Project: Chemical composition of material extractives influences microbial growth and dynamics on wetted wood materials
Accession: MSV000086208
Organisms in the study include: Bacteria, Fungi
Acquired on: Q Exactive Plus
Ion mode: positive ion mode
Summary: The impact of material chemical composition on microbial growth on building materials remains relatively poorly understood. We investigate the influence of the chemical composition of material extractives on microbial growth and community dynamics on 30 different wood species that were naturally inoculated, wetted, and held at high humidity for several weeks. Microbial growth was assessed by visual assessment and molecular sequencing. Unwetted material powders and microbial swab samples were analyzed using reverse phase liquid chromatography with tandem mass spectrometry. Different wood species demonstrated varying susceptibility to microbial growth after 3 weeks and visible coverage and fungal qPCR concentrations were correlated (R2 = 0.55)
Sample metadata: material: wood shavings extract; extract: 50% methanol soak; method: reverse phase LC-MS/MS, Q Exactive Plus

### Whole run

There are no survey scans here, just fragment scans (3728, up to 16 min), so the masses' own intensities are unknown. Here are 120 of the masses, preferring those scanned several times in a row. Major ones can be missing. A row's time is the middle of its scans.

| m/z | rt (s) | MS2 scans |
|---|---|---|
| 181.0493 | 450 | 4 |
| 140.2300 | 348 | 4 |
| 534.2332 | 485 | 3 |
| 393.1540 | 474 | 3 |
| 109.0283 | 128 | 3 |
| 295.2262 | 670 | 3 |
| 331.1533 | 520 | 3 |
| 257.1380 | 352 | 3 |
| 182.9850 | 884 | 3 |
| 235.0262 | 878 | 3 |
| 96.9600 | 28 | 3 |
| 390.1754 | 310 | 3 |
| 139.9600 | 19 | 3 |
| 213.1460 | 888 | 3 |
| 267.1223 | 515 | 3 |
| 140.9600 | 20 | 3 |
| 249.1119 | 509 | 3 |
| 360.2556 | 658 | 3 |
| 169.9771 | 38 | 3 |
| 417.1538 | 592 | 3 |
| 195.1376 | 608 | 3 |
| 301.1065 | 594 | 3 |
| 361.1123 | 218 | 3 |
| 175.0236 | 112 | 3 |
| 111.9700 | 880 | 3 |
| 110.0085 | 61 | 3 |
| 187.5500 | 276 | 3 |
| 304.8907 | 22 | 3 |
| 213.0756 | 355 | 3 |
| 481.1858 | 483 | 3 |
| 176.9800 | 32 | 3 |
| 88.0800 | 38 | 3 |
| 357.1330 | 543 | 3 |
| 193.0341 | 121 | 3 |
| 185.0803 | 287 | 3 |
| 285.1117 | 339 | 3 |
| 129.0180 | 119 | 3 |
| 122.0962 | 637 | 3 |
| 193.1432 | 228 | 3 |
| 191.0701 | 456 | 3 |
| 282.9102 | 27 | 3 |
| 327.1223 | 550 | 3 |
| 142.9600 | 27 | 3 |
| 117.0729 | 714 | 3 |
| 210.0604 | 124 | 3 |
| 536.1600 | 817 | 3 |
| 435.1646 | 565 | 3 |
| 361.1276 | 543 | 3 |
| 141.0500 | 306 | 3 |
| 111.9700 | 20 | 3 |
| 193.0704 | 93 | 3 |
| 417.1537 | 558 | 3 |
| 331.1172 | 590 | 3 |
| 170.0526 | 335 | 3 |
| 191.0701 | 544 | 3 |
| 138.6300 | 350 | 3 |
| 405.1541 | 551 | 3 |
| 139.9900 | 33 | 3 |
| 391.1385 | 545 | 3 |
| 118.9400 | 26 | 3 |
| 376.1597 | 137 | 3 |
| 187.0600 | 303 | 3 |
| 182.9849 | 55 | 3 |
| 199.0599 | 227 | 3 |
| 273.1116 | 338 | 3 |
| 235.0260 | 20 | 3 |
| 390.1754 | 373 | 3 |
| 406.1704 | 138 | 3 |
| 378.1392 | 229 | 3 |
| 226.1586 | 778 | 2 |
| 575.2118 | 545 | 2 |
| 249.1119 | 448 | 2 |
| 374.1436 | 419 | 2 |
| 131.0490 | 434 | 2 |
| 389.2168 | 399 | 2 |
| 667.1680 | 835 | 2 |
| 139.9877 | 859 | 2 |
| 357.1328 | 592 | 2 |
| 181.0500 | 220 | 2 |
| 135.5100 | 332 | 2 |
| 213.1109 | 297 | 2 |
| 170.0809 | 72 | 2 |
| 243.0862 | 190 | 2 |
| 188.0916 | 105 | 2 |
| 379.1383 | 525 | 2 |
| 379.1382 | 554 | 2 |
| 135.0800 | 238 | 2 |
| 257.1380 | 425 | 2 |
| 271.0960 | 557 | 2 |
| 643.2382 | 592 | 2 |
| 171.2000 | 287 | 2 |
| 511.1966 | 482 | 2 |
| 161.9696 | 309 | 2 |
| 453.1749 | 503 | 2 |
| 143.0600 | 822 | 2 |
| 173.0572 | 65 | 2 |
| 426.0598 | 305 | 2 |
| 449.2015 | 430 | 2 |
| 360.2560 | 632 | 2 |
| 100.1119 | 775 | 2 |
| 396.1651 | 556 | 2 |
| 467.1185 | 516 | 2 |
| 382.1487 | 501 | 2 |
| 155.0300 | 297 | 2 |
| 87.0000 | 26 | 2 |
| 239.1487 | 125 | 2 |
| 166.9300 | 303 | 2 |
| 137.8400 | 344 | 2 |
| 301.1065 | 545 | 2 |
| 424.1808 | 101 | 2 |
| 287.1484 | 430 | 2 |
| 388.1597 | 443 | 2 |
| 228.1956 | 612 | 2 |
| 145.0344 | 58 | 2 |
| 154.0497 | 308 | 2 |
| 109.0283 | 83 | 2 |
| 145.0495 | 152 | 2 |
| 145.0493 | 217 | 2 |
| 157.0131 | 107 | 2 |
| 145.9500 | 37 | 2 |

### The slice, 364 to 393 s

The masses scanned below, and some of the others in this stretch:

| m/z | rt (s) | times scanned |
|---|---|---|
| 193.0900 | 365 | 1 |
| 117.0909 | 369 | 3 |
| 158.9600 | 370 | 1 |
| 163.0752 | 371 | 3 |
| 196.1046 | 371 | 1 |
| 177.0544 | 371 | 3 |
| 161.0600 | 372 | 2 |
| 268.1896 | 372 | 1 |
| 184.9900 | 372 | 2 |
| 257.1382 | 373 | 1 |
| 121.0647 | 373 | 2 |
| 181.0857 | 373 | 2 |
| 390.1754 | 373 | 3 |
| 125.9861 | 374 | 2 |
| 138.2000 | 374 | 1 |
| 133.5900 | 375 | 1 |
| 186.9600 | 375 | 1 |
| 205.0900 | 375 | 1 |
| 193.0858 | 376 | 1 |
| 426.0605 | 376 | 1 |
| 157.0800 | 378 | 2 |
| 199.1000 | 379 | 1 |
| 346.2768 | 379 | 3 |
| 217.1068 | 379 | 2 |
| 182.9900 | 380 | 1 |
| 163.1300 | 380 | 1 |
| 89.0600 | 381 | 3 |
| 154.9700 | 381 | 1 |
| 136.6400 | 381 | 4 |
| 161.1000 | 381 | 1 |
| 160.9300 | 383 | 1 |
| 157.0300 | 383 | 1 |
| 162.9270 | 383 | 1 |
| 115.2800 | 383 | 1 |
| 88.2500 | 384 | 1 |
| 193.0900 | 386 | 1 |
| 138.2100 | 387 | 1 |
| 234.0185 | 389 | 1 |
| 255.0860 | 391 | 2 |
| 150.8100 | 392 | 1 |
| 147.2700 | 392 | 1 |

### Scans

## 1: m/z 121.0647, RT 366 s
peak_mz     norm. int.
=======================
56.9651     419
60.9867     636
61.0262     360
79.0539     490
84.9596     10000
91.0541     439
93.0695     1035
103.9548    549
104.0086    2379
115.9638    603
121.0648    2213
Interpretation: Composition C8H9O+; not identified further. A better scan would help confirm this. Much of the strong signal is not assigned to this ion.

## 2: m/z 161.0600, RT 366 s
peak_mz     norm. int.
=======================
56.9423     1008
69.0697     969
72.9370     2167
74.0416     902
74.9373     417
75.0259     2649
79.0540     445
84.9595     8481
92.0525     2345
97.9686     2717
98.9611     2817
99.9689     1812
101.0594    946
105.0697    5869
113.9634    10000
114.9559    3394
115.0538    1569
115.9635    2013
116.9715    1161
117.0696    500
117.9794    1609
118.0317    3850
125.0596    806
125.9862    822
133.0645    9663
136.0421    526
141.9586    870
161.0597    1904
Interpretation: Tentative composition C10H9O2+. Much of the strong signal is not assigned to this ion.

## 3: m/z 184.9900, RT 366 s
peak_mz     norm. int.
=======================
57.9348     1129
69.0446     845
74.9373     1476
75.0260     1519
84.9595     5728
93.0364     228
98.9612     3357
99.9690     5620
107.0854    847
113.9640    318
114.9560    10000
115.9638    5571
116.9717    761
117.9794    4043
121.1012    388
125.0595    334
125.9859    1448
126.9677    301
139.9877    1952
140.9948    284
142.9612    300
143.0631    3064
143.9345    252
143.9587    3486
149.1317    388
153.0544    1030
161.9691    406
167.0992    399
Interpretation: Likely inorganic or metal-containing ion. Confidence 0.80.

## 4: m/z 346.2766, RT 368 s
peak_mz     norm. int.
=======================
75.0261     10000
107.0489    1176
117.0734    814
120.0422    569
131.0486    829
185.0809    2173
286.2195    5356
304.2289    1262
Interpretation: Precursor loses C3H6 to 304.2289. Ranked ion formulas (unconfirmed): C19H40NO2S+ 0.14.

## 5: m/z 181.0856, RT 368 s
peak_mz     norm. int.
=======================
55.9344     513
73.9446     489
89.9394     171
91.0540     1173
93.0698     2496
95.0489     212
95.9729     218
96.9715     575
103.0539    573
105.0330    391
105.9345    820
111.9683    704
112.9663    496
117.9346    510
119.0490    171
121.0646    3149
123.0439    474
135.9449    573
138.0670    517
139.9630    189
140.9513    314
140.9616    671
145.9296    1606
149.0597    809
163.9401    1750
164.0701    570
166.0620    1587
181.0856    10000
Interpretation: Composition C10H13O3+; not identified further. Confidence 0.98.
Peaks:
- 91.0540 = C7H7+
- 93.0698 = C7H9+
- 95.0489 = C6H7O+
- 103.0539 = C8H7+
- 105.0330 = C7H5O+
- 119.0490 = C8H7O+
- 121.0646 = C8H9O+
- 123.0439 = C7H7O2+
- 138.0670 = C8H10O2+•
- 149.0597 = C9H9O2+
- 166.0620 = C9H10O3+•
- 181.0856 = C10H13O3+ precursor

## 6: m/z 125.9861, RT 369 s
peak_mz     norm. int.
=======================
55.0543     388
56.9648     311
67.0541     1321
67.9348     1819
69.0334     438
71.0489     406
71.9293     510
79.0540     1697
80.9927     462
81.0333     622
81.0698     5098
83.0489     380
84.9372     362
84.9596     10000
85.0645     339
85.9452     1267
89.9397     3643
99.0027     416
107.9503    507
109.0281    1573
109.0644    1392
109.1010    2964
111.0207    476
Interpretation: Unassigned.

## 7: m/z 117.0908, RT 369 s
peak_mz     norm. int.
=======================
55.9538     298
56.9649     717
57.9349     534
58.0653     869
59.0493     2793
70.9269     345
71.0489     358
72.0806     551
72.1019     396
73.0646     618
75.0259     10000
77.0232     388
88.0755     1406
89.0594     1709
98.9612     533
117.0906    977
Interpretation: Composition C6H13O2+; not identified further. This ion alone may not settle the call. Much of the strong signal is not assigned to this ion.

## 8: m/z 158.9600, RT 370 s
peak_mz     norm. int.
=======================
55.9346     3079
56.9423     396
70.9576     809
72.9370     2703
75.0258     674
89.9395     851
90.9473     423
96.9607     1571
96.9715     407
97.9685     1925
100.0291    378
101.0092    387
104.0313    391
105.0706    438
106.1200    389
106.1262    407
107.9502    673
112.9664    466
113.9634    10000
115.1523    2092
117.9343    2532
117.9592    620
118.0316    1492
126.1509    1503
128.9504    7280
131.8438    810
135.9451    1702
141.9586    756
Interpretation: Likely inorganic or metal-containing ion. Confidence 0.80.

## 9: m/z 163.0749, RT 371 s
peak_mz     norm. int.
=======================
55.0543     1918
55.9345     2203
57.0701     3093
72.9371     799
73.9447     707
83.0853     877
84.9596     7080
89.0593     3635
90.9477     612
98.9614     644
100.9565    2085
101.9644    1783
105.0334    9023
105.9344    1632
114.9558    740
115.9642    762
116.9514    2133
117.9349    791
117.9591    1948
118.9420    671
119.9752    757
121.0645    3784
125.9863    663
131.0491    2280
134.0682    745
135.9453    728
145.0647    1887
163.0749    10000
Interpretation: Ion C10H11O2+, likely [M+H]+ of C10H10O2; structure open.

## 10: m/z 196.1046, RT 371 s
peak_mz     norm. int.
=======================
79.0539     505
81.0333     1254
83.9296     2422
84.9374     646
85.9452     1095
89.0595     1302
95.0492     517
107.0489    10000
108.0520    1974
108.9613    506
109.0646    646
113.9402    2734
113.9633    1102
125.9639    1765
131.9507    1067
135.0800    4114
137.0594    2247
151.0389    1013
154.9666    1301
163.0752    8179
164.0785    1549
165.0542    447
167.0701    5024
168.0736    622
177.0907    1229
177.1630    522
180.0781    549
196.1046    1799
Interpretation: Tentative composition C11H15O3+. What was isolated is the M+1 isotope of that ion. Confidence 0.85.

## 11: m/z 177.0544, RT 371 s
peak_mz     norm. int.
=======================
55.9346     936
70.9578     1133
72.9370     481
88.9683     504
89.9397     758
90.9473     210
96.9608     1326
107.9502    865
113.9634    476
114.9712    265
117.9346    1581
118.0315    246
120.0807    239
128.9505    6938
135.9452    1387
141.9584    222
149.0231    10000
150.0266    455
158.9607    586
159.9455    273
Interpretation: [M+H-H2O]+ of C10H10O4; best candidate, uncertain: Monoethyl phthalate, CCOC(=O)c1ccccc1C(=O)O. Much of the strong signal is not assigned to this ion.

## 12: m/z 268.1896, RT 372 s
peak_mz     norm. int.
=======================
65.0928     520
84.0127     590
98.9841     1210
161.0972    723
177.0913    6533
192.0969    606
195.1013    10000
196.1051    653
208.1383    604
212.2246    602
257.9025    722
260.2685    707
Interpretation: Composition C15H26NO3+; not identified further. Confidence 0.99.
Peaks:
- 195.1013 = C11H15O3+

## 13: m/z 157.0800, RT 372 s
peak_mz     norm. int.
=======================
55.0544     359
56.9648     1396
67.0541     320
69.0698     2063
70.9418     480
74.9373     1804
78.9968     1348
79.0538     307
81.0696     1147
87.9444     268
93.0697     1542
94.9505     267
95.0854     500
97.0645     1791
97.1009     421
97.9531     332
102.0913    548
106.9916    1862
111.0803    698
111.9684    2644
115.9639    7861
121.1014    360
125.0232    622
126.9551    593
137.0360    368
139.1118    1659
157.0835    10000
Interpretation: Fragments with one fitting formula: 97.1009 C7H13+, 95.0854 C7H11+, 93.0697 C7H9+, 81.0696 C6H9+, 69.0698 C5H9+.

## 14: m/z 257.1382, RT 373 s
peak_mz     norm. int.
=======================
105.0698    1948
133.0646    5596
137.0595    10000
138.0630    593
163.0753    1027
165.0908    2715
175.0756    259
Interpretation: [M+H]+ of C13H20O5; best candidate, uncertain: 2-[4-(3-Hydroxypropyl)-2-methoxyphenoxy]-1,3-propanediol, COc1cc(CCCO)ccc1OC(CO)CO. Confidence 0.65.
Candidates for C13H20O5 [M+H]+, with the chance of each:
- 2-[4-(3-Hydroxypropyl)-2-methoxyphenoxy]-1,3-propanediol, COc1cc(CCCO)ccc1OC(CO)CO (0.65)
- not listed (0.35)
Peaks:
- 105.0698 = C8H9+
- 133.0646 = C9H9O+
- 137.0595 = C8H9O2+
- 163.0753 = C10H11O2+
- 165.0908 = C10H13O2+

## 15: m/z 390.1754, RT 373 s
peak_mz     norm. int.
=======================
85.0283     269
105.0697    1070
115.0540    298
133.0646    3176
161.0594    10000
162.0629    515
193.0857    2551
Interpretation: C17H24O9, seen as [M+NH4]+. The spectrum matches Syringin, COc1cc(C=CCO)cc(OC)c1OC1OC(CO)C(O)C(O)C1O (MSI level 2). A positional isomer or stereoisomer could give the same spectrum.
Peaks:
- 85.0283 = C4H5O2+
- 105.0697 = C8H9+
- 115.0540 = C9H7+
- 133.0646 = C9H9O+
- 161.0594 = C10H9O2+
- 193.0857 = C11H13O3+

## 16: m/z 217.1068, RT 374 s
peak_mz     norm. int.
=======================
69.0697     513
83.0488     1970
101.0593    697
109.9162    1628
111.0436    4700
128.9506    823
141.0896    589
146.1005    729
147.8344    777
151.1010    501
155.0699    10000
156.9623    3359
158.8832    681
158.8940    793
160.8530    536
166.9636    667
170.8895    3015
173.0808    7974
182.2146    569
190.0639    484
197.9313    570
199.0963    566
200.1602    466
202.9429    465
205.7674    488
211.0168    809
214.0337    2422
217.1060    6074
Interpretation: Tentative composition C10H17O5+. Confidence 0.72.
Peaks:
- 69.0697 = C5H9+
- 83.0488 = C5H7O+
- 101.0593 = C5H9O2+
- 111.0436 = C6H7O2+
- 155.0699 = C8H11O3+
- 173.0808 = C8H13O4+
- 199.0963 = C10H15O4+
- 217.1060 = C10H17O5+ precursor

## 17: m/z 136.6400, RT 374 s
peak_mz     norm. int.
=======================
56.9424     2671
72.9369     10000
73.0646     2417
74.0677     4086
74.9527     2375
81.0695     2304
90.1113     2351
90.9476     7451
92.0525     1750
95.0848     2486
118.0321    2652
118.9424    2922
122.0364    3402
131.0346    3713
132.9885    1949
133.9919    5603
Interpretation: No confident match or formula.

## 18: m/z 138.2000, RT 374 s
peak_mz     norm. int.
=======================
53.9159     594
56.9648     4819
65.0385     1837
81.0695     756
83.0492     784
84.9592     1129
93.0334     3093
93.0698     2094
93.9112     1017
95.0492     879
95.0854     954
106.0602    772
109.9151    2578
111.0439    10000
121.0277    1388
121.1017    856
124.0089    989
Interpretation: Unknown.

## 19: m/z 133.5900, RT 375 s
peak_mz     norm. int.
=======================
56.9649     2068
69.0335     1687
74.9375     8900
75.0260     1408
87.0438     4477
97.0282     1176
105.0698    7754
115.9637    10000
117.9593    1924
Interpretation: Likely inorganic or metal-containing ion. Confidence 0.80.

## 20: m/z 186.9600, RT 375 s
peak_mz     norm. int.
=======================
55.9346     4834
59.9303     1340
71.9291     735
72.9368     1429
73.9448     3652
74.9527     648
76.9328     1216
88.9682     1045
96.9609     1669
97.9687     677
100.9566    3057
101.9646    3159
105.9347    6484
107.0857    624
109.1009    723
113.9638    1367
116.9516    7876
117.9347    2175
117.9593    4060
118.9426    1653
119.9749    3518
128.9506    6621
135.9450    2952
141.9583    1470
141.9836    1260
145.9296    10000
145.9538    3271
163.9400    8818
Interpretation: Likely inorganic or metal-containing ion. Confidence 0.80.

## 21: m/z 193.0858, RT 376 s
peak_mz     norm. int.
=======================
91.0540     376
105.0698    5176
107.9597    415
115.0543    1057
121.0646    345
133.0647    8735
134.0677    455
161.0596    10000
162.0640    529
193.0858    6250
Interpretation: Composition C11H13O3+; not identified further. Confidence 1.00.
Peaks:
- 105.0698 = C8H9+
- 115.0543 = C9H7+
- 133.0647 = C9H9O+
- 161.0596 = C10H9O2+
- 193.0858 = C11H13O3+ precursor

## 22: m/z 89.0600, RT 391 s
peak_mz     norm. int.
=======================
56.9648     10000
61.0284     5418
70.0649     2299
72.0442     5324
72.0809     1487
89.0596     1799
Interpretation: Precursor loses C2H4 to 61.0284. Fragments with one fitting formula: 61.0284 C2H5O2+.

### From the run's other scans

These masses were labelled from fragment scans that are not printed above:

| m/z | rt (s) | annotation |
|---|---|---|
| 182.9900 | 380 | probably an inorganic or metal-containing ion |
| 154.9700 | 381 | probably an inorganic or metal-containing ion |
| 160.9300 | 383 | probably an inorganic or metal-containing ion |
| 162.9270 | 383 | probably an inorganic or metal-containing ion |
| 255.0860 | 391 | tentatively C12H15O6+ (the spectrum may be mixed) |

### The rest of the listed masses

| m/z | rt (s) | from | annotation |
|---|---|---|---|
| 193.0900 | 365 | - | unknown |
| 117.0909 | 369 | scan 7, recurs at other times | probably C6H13O2+ (the spectrum may be mixed) (perhaps background, or a peak's tail) |
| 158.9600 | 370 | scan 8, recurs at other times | probably an inorganic or metal-containing ion (perhaps background, or a peak's tail) |
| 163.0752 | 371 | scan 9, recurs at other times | probably C10H10O2 [M+H]+ (perhaps background, or a peak's tail) |
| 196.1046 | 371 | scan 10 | perhaps an isotope peak of C11H15O3+ |
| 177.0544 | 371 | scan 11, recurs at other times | tentatively Monoethyl phthalate, C10H10O4 [M+H-H2O]+ (the spectrum may be mixed), usually a lab contaminant (perhaps background, or a peak's tail) |
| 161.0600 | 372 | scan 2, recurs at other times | tentatively C10H9O2+ (the spectrum may be mixed) (perhaps background, or a peak's tail) |
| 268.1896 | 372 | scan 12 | C15H26NO3+ |
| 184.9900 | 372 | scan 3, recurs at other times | probably an inorganic or metal-containing ion (perhaps background, or a peak's tail) |
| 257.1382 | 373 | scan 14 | tentatively 2-[4-(3-Hydroxypropyl)-2-methoxyphenoxy]-1,3-propanediol, C13H20O5 [M+H]+ |
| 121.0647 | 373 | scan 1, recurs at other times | probably C8H9O+ (the spectrum may be mixed) (perhaps background, or a peak's tail) |
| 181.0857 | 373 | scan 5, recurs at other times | C10H13O3+ (perhaps background, or a peak's tail) |
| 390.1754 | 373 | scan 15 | putatively Syringin or an isomer, C17H24O9 [M+NH4]+ |
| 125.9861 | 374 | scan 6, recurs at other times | unknown (perhaps background, or a peak's tail) |
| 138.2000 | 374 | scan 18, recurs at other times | unknown (perhaps background, or a peak's tail) |
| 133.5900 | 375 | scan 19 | probably an inorganic or metal-containing ion |
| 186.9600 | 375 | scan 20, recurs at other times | probably an inorganic or metal-containing ion (perhaps background, or a peak's tail) |
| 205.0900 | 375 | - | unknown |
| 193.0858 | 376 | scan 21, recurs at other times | C11H13O3+ (perhaps background, or a peak's tail) |
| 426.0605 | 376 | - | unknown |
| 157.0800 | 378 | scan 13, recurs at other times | unknown (perhaps background, or a peak's tail) |
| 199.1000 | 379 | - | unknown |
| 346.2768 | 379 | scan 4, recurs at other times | unknown (perhaps background, or a peak's tail) |
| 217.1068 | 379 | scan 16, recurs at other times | tentatively C10H17O5+ (perhaps background, or a peak's tail) |
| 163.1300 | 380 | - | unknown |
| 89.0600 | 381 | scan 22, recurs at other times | unknown (perhaps background, or a peak's tail) |
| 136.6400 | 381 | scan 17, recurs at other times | unknown (perhaps background, or a peak's tail) |
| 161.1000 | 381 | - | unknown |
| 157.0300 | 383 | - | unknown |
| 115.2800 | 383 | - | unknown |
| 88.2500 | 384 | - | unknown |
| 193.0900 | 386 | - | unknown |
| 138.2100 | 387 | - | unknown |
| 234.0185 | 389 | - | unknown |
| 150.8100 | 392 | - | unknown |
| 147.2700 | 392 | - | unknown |